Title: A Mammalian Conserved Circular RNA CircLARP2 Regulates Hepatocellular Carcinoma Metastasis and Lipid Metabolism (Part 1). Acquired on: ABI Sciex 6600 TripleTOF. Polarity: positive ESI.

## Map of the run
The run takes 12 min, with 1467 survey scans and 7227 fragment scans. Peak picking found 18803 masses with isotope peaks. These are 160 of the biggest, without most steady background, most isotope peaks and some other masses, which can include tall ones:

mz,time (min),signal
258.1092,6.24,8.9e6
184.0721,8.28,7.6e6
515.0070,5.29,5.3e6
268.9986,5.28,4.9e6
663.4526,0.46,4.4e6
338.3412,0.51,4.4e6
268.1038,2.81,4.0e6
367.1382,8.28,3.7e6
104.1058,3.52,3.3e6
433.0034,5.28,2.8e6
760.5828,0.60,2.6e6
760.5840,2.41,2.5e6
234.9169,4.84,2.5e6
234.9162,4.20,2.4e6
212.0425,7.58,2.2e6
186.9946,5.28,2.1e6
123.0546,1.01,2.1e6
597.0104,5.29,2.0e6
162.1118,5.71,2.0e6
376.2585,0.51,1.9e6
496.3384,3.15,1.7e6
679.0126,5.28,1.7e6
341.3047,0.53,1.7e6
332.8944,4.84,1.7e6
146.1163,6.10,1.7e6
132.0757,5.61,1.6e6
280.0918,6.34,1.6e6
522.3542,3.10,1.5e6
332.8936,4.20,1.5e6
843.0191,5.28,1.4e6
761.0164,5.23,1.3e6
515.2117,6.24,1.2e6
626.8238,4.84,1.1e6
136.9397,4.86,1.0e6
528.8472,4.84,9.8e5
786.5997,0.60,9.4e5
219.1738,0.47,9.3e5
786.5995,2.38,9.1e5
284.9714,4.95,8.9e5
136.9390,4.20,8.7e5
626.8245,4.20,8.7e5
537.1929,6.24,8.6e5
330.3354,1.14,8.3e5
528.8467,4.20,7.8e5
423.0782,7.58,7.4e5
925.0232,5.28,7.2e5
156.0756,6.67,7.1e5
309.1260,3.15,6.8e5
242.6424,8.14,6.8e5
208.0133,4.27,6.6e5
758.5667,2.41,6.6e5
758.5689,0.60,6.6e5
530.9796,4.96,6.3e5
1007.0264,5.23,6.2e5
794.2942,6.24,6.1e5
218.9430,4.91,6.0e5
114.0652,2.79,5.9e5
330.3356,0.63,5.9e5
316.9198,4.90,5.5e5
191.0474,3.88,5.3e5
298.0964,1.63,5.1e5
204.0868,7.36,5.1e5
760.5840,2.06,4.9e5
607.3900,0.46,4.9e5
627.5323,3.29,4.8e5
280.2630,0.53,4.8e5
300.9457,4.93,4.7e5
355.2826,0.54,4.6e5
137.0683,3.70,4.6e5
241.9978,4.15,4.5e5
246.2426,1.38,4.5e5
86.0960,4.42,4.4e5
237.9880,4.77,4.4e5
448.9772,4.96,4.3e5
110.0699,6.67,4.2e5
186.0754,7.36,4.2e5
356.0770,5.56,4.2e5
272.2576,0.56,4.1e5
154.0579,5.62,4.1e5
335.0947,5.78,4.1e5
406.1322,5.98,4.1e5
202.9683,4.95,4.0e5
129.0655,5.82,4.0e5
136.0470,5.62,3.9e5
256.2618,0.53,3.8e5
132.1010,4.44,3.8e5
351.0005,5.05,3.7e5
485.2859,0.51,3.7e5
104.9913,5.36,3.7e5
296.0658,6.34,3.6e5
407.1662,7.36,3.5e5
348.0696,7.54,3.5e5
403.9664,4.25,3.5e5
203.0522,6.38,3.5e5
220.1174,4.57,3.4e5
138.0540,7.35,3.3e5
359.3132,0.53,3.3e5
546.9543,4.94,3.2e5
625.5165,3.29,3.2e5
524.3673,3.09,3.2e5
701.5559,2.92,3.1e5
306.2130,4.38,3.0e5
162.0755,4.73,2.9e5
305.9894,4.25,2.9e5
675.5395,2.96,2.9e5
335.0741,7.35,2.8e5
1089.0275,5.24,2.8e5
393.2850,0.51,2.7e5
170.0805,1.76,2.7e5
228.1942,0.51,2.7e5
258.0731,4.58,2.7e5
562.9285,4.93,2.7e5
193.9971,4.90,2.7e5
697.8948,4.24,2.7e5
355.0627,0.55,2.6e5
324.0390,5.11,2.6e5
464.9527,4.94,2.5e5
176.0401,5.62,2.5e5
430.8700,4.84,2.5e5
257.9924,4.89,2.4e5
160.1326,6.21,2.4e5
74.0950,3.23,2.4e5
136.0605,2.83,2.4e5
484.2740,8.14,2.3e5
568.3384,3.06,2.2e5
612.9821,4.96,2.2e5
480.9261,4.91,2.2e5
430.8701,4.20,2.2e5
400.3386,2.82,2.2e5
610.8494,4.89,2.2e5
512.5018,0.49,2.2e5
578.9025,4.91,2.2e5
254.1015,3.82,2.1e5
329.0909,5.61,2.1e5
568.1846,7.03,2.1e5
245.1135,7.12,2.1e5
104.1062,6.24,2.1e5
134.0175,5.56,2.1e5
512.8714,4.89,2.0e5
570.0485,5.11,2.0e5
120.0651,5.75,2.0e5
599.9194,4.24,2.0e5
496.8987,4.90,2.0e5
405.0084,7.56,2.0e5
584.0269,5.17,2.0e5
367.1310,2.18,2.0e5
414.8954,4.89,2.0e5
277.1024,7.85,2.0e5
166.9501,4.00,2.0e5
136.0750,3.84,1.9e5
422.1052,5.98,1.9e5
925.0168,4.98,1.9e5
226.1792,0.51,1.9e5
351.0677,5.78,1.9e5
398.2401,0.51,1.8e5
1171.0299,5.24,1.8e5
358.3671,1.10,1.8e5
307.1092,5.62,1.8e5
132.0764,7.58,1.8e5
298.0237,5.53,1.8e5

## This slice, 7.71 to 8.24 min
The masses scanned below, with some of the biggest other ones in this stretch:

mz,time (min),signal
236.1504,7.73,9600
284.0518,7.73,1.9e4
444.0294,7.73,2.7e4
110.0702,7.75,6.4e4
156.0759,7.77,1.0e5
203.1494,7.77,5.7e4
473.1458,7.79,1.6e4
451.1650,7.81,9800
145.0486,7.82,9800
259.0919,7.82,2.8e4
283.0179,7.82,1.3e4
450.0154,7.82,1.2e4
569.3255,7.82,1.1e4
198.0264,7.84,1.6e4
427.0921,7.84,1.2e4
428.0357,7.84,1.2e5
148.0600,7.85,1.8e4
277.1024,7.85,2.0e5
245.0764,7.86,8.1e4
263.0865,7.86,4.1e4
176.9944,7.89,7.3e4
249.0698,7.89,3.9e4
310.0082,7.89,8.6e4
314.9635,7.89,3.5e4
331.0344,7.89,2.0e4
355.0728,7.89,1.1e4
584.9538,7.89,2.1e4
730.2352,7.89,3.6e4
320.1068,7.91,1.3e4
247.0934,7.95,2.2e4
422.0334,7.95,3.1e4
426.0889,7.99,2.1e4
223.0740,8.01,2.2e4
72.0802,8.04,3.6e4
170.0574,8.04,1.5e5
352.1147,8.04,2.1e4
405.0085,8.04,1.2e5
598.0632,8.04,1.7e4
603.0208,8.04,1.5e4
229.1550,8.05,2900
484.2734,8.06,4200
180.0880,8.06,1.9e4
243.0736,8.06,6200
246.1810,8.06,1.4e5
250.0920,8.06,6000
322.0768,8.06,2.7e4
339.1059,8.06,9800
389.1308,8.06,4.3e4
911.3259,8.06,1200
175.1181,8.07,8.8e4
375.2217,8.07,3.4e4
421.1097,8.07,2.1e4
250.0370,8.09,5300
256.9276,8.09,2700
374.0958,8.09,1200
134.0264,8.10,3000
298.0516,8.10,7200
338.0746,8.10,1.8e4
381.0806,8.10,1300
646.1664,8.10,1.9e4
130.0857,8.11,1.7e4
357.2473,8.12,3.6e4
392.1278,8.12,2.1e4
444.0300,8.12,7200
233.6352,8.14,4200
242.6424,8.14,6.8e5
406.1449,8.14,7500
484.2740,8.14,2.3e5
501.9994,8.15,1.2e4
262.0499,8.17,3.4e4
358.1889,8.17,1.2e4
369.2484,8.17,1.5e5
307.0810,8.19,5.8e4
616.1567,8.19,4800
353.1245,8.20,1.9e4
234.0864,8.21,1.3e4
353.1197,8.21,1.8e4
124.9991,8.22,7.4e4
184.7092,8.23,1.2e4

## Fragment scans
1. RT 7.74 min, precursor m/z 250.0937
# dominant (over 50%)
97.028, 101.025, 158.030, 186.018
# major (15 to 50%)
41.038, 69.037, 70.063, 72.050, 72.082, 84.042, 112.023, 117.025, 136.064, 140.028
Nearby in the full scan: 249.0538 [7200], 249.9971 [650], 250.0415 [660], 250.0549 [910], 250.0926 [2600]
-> Likely Adenosine, Nc1ncnc2c1ncn2C1OC(CO)C(O)C1O or a close isomer (C10H13N5O4, [M+H-H2O]+). A better scan would help confirm this. (p = 0.84) The spectrum may be mixed.
Peaks: m/z 97.028 C5H5O2+; m/z 41.038 C3H5+
Candidates for C10H13N5O4 [M+H-H2O]+, with the chance of each: Adenosine, Nc1ncnc2c1ncn2C1OC(CO)C(O)C1O: 15%; other: 85%

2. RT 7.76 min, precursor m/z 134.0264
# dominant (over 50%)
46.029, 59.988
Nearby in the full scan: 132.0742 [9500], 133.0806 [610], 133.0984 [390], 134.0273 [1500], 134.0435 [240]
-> Composition C4H8NO2S+; not identified further. Possibly formed in the source. (p = 0.96).
Peaks: m/z 46.029 CH4NO+ loss of C3H4OS

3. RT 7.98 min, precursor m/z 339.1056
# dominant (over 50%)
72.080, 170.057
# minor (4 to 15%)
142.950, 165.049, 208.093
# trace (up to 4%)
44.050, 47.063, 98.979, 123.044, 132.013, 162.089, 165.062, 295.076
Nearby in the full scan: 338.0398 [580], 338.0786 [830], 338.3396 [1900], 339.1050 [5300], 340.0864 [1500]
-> Possibly a dimer of the ion at 170.057. Fragments with one fitting formula: 72.080 C4H10N+. Formula candidates: C10H20N4O7P+ 0.09.

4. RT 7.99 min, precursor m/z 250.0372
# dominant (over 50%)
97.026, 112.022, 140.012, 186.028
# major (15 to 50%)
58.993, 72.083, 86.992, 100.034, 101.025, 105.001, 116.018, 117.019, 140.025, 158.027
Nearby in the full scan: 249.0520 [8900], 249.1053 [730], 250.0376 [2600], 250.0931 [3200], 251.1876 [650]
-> Tentative composition C8H12NO6S+. The spectrum may be mixed.

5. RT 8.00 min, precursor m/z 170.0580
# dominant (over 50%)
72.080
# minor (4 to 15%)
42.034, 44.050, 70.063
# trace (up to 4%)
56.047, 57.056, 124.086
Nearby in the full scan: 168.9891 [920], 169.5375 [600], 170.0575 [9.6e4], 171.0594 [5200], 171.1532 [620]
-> Likely Demanyl phosphate, CN(C)CCOP(=O)(O)O (C4H12NO4P, [M+H]+). (p = 0.79). Likely class: Organic phosphoric acids and derivatives.
Peaks: m/z 72.080 C4H10N+ loss of H3PO4; m/z 44.050 C2H6N+; m/z 42.034 C2H4N+
Candidates for C4H12NO4P [M+H]+, with the chance of each: Demanyl phosphate, CN(C)CCOP(=O)(O)O: 79%; other: 21%

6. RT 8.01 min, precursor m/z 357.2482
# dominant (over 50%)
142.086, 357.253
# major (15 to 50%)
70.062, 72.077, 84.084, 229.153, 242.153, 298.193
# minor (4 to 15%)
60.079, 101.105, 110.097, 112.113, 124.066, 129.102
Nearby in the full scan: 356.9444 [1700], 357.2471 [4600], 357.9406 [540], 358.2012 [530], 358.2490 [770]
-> Fragments with one fitting formula: 112.113 C7H14N+, 110.097 C7H12N+.

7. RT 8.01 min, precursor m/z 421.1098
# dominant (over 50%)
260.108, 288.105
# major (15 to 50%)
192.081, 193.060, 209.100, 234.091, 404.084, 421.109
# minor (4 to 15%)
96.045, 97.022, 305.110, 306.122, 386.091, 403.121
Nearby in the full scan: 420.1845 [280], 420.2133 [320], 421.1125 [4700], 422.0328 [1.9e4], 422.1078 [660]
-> Precursor loses NH3 to 404.084. Fragments with one fitting formula: 96.045 C5H6NO+.

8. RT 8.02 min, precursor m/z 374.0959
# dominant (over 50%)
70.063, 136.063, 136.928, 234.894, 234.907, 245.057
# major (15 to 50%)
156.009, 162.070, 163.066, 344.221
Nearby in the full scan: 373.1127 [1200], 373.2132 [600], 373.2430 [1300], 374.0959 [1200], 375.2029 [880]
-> Composition C12H21N3NaO7S+; not identified further. This ion alone may not settle the call.

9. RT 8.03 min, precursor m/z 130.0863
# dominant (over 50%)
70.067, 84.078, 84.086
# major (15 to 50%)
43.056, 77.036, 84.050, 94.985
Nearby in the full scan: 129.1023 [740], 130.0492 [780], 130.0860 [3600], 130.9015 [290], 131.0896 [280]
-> Composition C6H12NO2+; not identified further. Much of the strong signal is not assigned to this ion.

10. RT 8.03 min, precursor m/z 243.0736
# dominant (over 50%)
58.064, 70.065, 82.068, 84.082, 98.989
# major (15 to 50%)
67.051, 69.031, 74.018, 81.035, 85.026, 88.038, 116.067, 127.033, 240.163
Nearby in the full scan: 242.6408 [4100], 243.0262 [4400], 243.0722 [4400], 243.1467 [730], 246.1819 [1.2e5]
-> Fragments with one fitting formula: 88.038 C3H6NO2+, 84.082 C5H10N+, 70.065 C4H8N+, 58.064 C3H8N+. The spectrum may be mixed.

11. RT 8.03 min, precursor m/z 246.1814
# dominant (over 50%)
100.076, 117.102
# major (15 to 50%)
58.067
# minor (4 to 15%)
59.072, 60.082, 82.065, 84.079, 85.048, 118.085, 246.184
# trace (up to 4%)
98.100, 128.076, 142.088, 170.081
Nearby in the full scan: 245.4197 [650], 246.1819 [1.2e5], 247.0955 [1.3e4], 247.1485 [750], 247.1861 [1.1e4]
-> Composition C11H24N3O3+; not identified further. (p = 1.00). Likely class: Carboxylic acids and derivatives.
Peaks: m/z 118.085 C5H12NO2+; m/z 117.102 C5H13N2O+; m/z 100.076 C5H10NO+; m/z 82.065 C5H8N+; m/z 60.082 C3H10N+
Candidates for C11H24N3O3 [M]+, with the chance of each: C[N+](C)(C)CC(=O)NCCCCC(N)C(=O)O: 22%; C[N+](C)(C)CC(=O)NC(CCCCN)C(=O)O (in silico): 12%; other: 66%

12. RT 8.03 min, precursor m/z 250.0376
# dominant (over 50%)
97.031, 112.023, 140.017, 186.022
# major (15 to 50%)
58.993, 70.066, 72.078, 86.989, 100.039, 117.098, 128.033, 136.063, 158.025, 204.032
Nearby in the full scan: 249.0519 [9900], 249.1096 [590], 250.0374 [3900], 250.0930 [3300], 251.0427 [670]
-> Ion C8H12NO6S+, likely [M+H]+ of C8H11NO6S; structure open. (p = 0.76) The spectrum may be mixed.
Peaks: m/z 204.032 C7H10NO4S+ loss of CH2O2; m/z 186.022 C7H8NO3S+ loss of CH2O2 + H2O; m/z 140.017 C6H6NOS+; m/z 128.033 C5H6NO3+; m/z 112.023 CH6NO5+; m/z 100.039 C4H6NO2+; m/z 86.989 C3H3OS+; m/z 70.066 C4H8N+
Candidates for C8H11NO6S [M+H]+, with the chance of each: O=C(O)CCC(=O)C(=O)NC(CS)C(=O)O (in silico): 7%; O=C(CCC(=O)C(=O)O)NC(CS)C(=O)O (in silico): 4%; other: 89%

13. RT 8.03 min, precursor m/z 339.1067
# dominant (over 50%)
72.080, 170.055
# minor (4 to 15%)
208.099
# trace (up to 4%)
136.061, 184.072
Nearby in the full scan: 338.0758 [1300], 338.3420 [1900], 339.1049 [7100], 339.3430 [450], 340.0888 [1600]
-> Appears at about the same time as scan 5, and together they fit one molecule, C4H12NO4P, as [M+H]+ there and [2M+H]+ here. Tentatively Demanyl phosphate, CN(C)CCOP(=O)(O)O (C4H12NO4P, [2M+H]+). (p = 0.69). Likely class: Organic phosphoric acids and derivatives. This ion alone may not settle the call.
Peaks: m/z 72.080 C4H10N+

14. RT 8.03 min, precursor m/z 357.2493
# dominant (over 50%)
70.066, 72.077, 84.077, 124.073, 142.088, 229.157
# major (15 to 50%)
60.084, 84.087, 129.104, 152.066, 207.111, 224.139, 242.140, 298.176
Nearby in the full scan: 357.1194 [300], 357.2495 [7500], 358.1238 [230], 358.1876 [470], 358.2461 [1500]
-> Tentative composition C17H33N4O4+. The call may need more than this one scan. (p = 0.81).
Peaks: m/z 298.176 C14H24N3O4+ loss of C3H9N; m/z 242.140 C12H20NO4+; m/z 224.139 C11H18N3O2+; m/z 152.066 C3H10N3O4+; m/z 70.066 C4H8N+

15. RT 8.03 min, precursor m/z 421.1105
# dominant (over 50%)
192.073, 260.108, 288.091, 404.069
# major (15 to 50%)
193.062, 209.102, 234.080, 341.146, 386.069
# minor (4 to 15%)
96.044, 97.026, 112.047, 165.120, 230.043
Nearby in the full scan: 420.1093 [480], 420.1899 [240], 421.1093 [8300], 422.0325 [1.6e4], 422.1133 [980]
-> Tentative composition C10H28N2NaO10P2+. This ion alone may not settle the call.

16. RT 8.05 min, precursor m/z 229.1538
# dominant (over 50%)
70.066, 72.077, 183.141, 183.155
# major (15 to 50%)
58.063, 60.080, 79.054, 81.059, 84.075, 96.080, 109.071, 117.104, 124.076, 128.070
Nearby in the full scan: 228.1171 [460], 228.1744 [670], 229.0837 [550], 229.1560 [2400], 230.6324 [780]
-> Tentative composition C11H21N2O3+. A better scan would help confirm this. Much of the strong signal is not assigned to this ion.

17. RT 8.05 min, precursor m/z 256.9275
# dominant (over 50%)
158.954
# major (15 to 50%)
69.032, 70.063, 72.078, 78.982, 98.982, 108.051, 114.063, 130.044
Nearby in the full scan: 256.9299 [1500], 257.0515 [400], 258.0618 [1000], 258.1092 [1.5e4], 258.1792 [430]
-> Reads as inorganic or metal-containing ion. A better scan would help confirm this. (p = 0.78) The spectrum may be mixed.

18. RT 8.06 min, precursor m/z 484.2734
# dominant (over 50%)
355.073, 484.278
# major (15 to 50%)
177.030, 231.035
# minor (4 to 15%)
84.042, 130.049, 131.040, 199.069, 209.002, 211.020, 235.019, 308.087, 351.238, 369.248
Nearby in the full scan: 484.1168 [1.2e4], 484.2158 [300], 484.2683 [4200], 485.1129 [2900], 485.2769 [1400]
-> Fragments with one fitting formula: 130.049 C5H8NO3+.

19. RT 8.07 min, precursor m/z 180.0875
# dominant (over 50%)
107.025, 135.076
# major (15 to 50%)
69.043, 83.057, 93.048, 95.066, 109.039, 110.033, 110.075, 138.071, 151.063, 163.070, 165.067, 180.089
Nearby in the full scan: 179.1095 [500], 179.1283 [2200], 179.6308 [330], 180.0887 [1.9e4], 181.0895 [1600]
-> Composition C7H10N5O+; not identified further. A better scan would help confirm this. Much of the strong signal is not assigned to this ion.

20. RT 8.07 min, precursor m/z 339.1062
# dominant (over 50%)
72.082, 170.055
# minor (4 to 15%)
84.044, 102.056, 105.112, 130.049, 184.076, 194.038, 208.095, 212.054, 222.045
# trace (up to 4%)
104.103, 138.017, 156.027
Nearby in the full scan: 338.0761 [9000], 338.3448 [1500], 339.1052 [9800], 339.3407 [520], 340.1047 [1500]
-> Elutes with scan 5, and the two masses fit one molecule, C4H12NO4P, as [M+H]+ there and [2M+H]+ here. So this ion is probably C8H25N2O8P2+.

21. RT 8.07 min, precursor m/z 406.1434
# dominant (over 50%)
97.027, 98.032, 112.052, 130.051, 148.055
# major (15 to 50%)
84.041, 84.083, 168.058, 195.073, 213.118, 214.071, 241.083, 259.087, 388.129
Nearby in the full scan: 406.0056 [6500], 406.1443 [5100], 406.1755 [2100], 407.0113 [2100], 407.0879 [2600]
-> Composition C15H24N3O10+; not identified further. A better scan would help confirm this. The spectrum may be mixed.

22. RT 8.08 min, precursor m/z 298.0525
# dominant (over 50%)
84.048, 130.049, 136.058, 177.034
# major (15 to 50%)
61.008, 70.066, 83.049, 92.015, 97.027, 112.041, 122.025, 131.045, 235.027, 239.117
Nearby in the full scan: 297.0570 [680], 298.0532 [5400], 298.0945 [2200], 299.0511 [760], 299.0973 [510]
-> Tentative composition C10H13NNaO8+. This ion alone may not settle the call. Much of the strong signal is not assigned to this ion.

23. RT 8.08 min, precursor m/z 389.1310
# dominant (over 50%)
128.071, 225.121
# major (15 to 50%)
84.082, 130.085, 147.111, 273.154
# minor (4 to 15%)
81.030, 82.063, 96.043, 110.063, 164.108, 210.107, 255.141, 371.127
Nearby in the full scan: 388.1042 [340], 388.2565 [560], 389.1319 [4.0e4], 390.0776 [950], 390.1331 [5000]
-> Tentative composition C12H26N2O10P+. A better scan would help confirm this. (p = 0.81).
Peaks: m/z 255.141 C10H23O7+; m/z 147.111 C6H15N2O2+; m/z 128.071 C6H10NO2+; m/z 84.082 C5H10N+

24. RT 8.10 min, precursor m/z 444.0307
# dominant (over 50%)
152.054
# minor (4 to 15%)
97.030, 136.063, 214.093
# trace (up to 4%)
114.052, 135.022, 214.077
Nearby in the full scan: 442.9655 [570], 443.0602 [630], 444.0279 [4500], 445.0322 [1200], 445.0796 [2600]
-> Likely Guanosine diphosphate, Nc1nc(=O)c2ncn(C3OC(COP(=O)(O)OP(=O)(O)O)C(O)C3O)c2[nH]1 (C10H15N5O11P2, [M+H]+). (p = 0.71).
Candidates for C10H15N5O11P2 [M+H]+, with the chance of each: Guanosine diphosphate, Nc1nc(=O)c2ncn(C3OC(COP(=O)(O)OP(=O)(O)O)C(O)C3O)c2[nH]1: 71%; other: 29%

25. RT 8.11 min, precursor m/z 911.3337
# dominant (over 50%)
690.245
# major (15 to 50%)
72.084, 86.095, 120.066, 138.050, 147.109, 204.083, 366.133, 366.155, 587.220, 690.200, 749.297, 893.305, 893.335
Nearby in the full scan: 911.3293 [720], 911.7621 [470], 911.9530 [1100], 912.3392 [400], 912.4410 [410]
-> Ion C34H59N2O26+, likely [M+H]+ of C34H58N2O26; structure open. (p = 0.77) Likely class: Organooxygen compounds. The spectrum may be mixed.
Peaks: m/z 690.245 C26H44NO20+; m/z 587.220 C23H39O17+; m/z 366.155 C18H24NO7+; m/z 366.133 C21H20NO5+; m/z 120.066 C4H10NO3+
Candidates for C34H58N2O26 [M+H]+, with the chance of each: Glycan Man3a, CC(=O)NC1C(O)OC(CO)C(OC2OC(CO)C(OC3OC(COC4OC(CO)C(O)C(O)C4O)C(O)C(OC4OC(CO)C(O)C(O)C4O)C3O)C(O)C2NC(C)=O)C1O: 5%; CC(=O)NC1C(OC2C(CO)OC(OC3C(CO)OC(OCC4OC(OCC5OC(O)C(O)C(O)C5O)C(O)C(O)C4O)C(NC(C)=O)C3O)C(O)C2O)OC(CO)C(O)C1O: 4%; CC(=O)NC1C(OCC2OC(O)C(O)C(OC3OC(CO)C(OC4OC(CO)C(O)C(O)C4O)C(O)C3NC(C)=O)C2O)OC(CO)C(OC2OC(CO)C(O)C(O)C2O)C1O: 4%; CC(=O)NC1C(O)OC(CO)C(OC2OC(CO)C(OC3OC(CO)C(O)C(OC4OC(CO)C(O)C(OC5OC(CO)C(O)C(O)C5O)C4NC(C)=O)C3O)C(O)C2O)C1O: 3%; other: 84%

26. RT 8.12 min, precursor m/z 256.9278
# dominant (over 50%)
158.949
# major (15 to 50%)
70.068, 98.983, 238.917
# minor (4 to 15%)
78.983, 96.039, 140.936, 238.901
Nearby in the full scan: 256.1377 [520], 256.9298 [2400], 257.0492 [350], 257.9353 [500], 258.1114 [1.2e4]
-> Reads as inorganic or metal-containing ion. (p = 0.80)

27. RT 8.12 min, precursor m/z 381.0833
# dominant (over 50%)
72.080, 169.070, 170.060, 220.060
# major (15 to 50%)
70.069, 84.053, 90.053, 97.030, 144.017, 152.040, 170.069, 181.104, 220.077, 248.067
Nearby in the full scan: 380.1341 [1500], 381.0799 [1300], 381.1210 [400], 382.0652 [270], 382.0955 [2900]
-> Fragments with one fitting formula: 90.053 C3H8NO2+, 72.080 C4H10N+.

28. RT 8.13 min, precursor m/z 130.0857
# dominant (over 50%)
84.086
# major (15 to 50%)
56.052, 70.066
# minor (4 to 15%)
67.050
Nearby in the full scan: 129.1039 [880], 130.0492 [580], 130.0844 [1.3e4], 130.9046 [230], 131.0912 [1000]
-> Likely Pipecolic acid, O=C(O)C1CCCCN1 (C6H11NO2, [M+H]+). Much of the strong signal is not assigned to this ion.

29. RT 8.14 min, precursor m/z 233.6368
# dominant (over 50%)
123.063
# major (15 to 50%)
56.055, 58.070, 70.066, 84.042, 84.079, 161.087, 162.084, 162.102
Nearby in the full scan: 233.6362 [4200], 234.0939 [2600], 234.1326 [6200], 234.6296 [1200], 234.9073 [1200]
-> No confident match or formula. The spectrum may be mixed.

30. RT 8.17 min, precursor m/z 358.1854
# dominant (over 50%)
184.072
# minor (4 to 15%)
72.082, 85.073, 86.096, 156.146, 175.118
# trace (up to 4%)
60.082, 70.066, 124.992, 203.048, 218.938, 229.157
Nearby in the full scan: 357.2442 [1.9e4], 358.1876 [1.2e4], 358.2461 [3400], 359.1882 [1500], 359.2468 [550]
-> Fragments with one fitting formula: 86.096 C5H12N+. Formula candidates: C17H28NO7+ 0.40.

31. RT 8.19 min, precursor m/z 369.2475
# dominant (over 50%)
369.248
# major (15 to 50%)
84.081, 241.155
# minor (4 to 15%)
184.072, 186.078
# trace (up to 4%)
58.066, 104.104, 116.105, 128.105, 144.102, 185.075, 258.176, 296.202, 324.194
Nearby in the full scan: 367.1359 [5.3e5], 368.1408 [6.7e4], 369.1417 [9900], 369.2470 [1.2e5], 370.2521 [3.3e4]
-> Fragments with one fitting formula: 84.081 C5H10N+, 58.066 C3H8N+.

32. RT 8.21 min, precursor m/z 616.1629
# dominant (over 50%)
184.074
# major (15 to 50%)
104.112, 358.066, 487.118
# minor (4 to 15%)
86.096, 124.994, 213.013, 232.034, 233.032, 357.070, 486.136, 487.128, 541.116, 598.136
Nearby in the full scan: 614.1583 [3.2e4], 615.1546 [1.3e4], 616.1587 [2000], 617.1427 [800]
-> Precursor loses C5H7NO3 to 487.118. Fragments with one fitting formula: 86.096 C5H12N+. Formula candidates: C27H31NNaO14+ 0.13.

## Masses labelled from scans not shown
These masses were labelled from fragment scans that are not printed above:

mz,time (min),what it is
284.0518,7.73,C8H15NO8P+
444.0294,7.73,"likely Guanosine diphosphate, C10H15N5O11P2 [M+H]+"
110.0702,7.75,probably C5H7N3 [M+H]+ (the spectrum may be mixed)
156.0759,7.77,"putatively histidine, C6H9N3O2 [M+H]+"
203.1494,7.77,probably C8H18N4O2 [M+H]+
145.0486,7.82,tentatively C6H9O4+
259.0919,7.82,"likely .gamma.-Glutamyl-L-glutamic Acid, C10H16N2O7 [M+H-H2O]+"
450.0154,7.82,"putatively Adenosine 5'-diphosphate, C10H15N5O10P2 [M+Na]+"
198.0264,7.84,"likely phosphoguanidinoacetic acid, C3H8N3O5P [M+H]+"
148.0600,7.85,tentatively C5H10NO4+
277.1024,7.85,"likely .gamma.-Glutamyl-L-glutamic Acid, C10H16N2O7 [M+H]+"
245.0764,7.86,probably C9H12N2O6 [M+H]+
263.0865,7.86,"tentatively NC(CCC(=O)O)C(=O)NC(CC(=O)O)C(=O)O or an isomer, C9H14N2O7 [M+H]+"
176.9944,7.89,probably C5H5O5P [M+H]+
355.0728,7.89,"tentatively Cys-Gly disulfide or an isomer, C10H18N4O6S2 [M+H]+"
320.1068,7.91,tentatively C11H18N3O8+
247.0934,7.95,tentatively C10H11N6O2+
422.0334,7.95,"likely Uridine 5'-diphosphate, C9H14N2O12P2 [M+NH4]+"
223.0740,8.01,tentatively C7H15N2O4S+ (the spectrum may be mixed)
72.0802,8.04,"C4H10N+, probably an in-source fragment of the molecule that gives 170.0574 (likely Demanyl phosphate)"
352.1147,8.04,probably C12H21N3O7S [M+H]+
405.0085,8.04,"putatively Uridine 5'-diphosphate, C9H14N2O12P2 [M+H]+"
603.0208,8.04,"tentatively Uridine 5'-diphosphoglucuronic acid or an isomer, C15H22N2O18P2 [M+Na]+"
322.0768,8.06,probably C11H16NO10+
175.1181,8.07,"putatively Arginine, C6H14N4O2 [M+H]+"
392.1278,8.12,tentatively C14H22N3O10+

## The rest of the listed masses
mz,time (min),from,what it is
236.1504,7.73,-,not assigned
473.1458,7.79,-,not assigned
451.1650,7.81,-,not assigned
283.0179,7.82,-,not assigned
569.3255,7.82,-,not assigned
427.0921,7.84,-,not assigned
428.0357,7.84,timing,probably [M+H]+ of the molecule that gives 450.0154 (putatively Adenosine 5'-diphosphate)
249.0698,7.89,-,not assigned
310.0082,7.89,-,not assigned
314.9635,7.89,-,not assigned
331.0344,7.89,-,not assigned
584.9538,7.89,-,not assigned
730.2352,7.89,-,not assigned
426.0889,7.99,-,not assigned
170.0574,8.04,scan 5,"likely Demanyl phosphate, C4H12NO4P [M+H]+"
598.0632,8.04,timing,probably [M+NH4]+ of the molecule that gives 603.0208 (tentatively Uridine 5'-diphosphoglucuronic acid or an isomer)
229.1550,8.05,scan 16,tentatively C11H21N2O3+ (the spectrum may be mixed)
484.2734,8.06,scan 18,not assigned
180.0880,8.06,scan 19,probably C7H10N5O+ (the spectrum may be mixed)
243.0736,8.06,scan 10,not assigned
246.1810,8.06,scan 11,C11H24N3O3+
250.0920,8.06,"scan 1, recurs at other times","likely Adenosine or an isomer, C10H13N5O4 [M+H-H2O]+ (the spectrum may be mixed) (perhaps background, or a peak's tail)"
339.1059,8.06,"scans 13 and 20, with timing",probably [2M+H]+ of the molecule that gives 170.0574 (likely Demanyl phosphate)
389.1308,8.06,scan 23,tentatively C12H26N2O10P+
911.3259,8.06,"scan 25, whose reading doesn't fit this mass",not assigned
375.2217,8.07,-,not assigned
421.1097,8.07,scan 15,tentatively C10H28N2NaO10P2+
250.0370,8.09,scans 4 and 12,probably C8H11NO6S [M+H]+ (the spectrum may be mixed)
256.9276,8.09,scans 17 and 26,probably an inorganic or metal-containing ion
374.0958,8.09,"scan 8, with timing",probably [M+Na]+ of the molecule that gives 352.1147 (C12H21N3O7S)
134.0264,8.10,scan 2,probably C4H8NO2S+
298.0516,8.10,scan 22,tentatively C10H13NNaO8+ (the spectrum may be mixed)
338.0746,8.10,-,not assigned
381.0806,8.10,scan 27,not assigned
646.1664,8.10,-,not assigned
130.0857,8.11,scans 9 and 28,"likely Pipecolic acid, C6H11NO2 [M+H]+ (the spectrum may be mixed)"
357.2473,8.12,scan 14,tentatively C17H33N4O4+
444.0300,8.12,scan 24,"likely Guanosine diphosphate, C10H15N5O11P2 [M+H]+"
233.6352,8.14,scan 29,not assigned
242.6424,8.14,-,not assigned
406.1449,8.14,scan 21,probably C15H24N3O10+ (the spectrum may be mixed)
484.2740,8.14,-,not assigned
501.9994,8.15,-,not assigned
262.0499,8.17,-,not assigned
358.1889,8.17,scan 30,not assigned
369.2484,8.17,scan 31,not assigned
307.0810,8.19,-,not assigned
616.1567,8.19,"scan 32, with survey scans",probably an isotope peak of 613.1536
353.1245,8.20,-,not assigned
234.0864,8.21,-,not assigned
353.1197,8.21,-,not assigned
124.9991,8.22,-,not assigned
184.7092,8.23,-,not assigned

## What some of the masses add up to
- At 7.82 min, 2 masses probably come from one molecule, putatively Adenosine 5'-diphosphate (C10H15N5O10P2): 450.0154 [M+Na]+ and 428.0357 [M+H]+.
- At 8.04 min, 3 masses probably come from one molecule, likely Demanyl phosphate (C4H12NO4P): 170.0574 [M+H]+, 339.1059 [2M+H]+ and 72.0802 fragment.
- At 8.04 min, 2 masses probably come from one molecule, tentatively Uridine 5'-diphosphoglucuronic acid or an isomer (C15H22N2O18P2): 603.0208 [M+Na]+ and 598.0632 [M+NH4]+.
- At 8.04 min, 2 masses probably come from one molecule, C12H21N3O7S: 352.1147 [M+H]+ and 374.0958 [M+Na]+.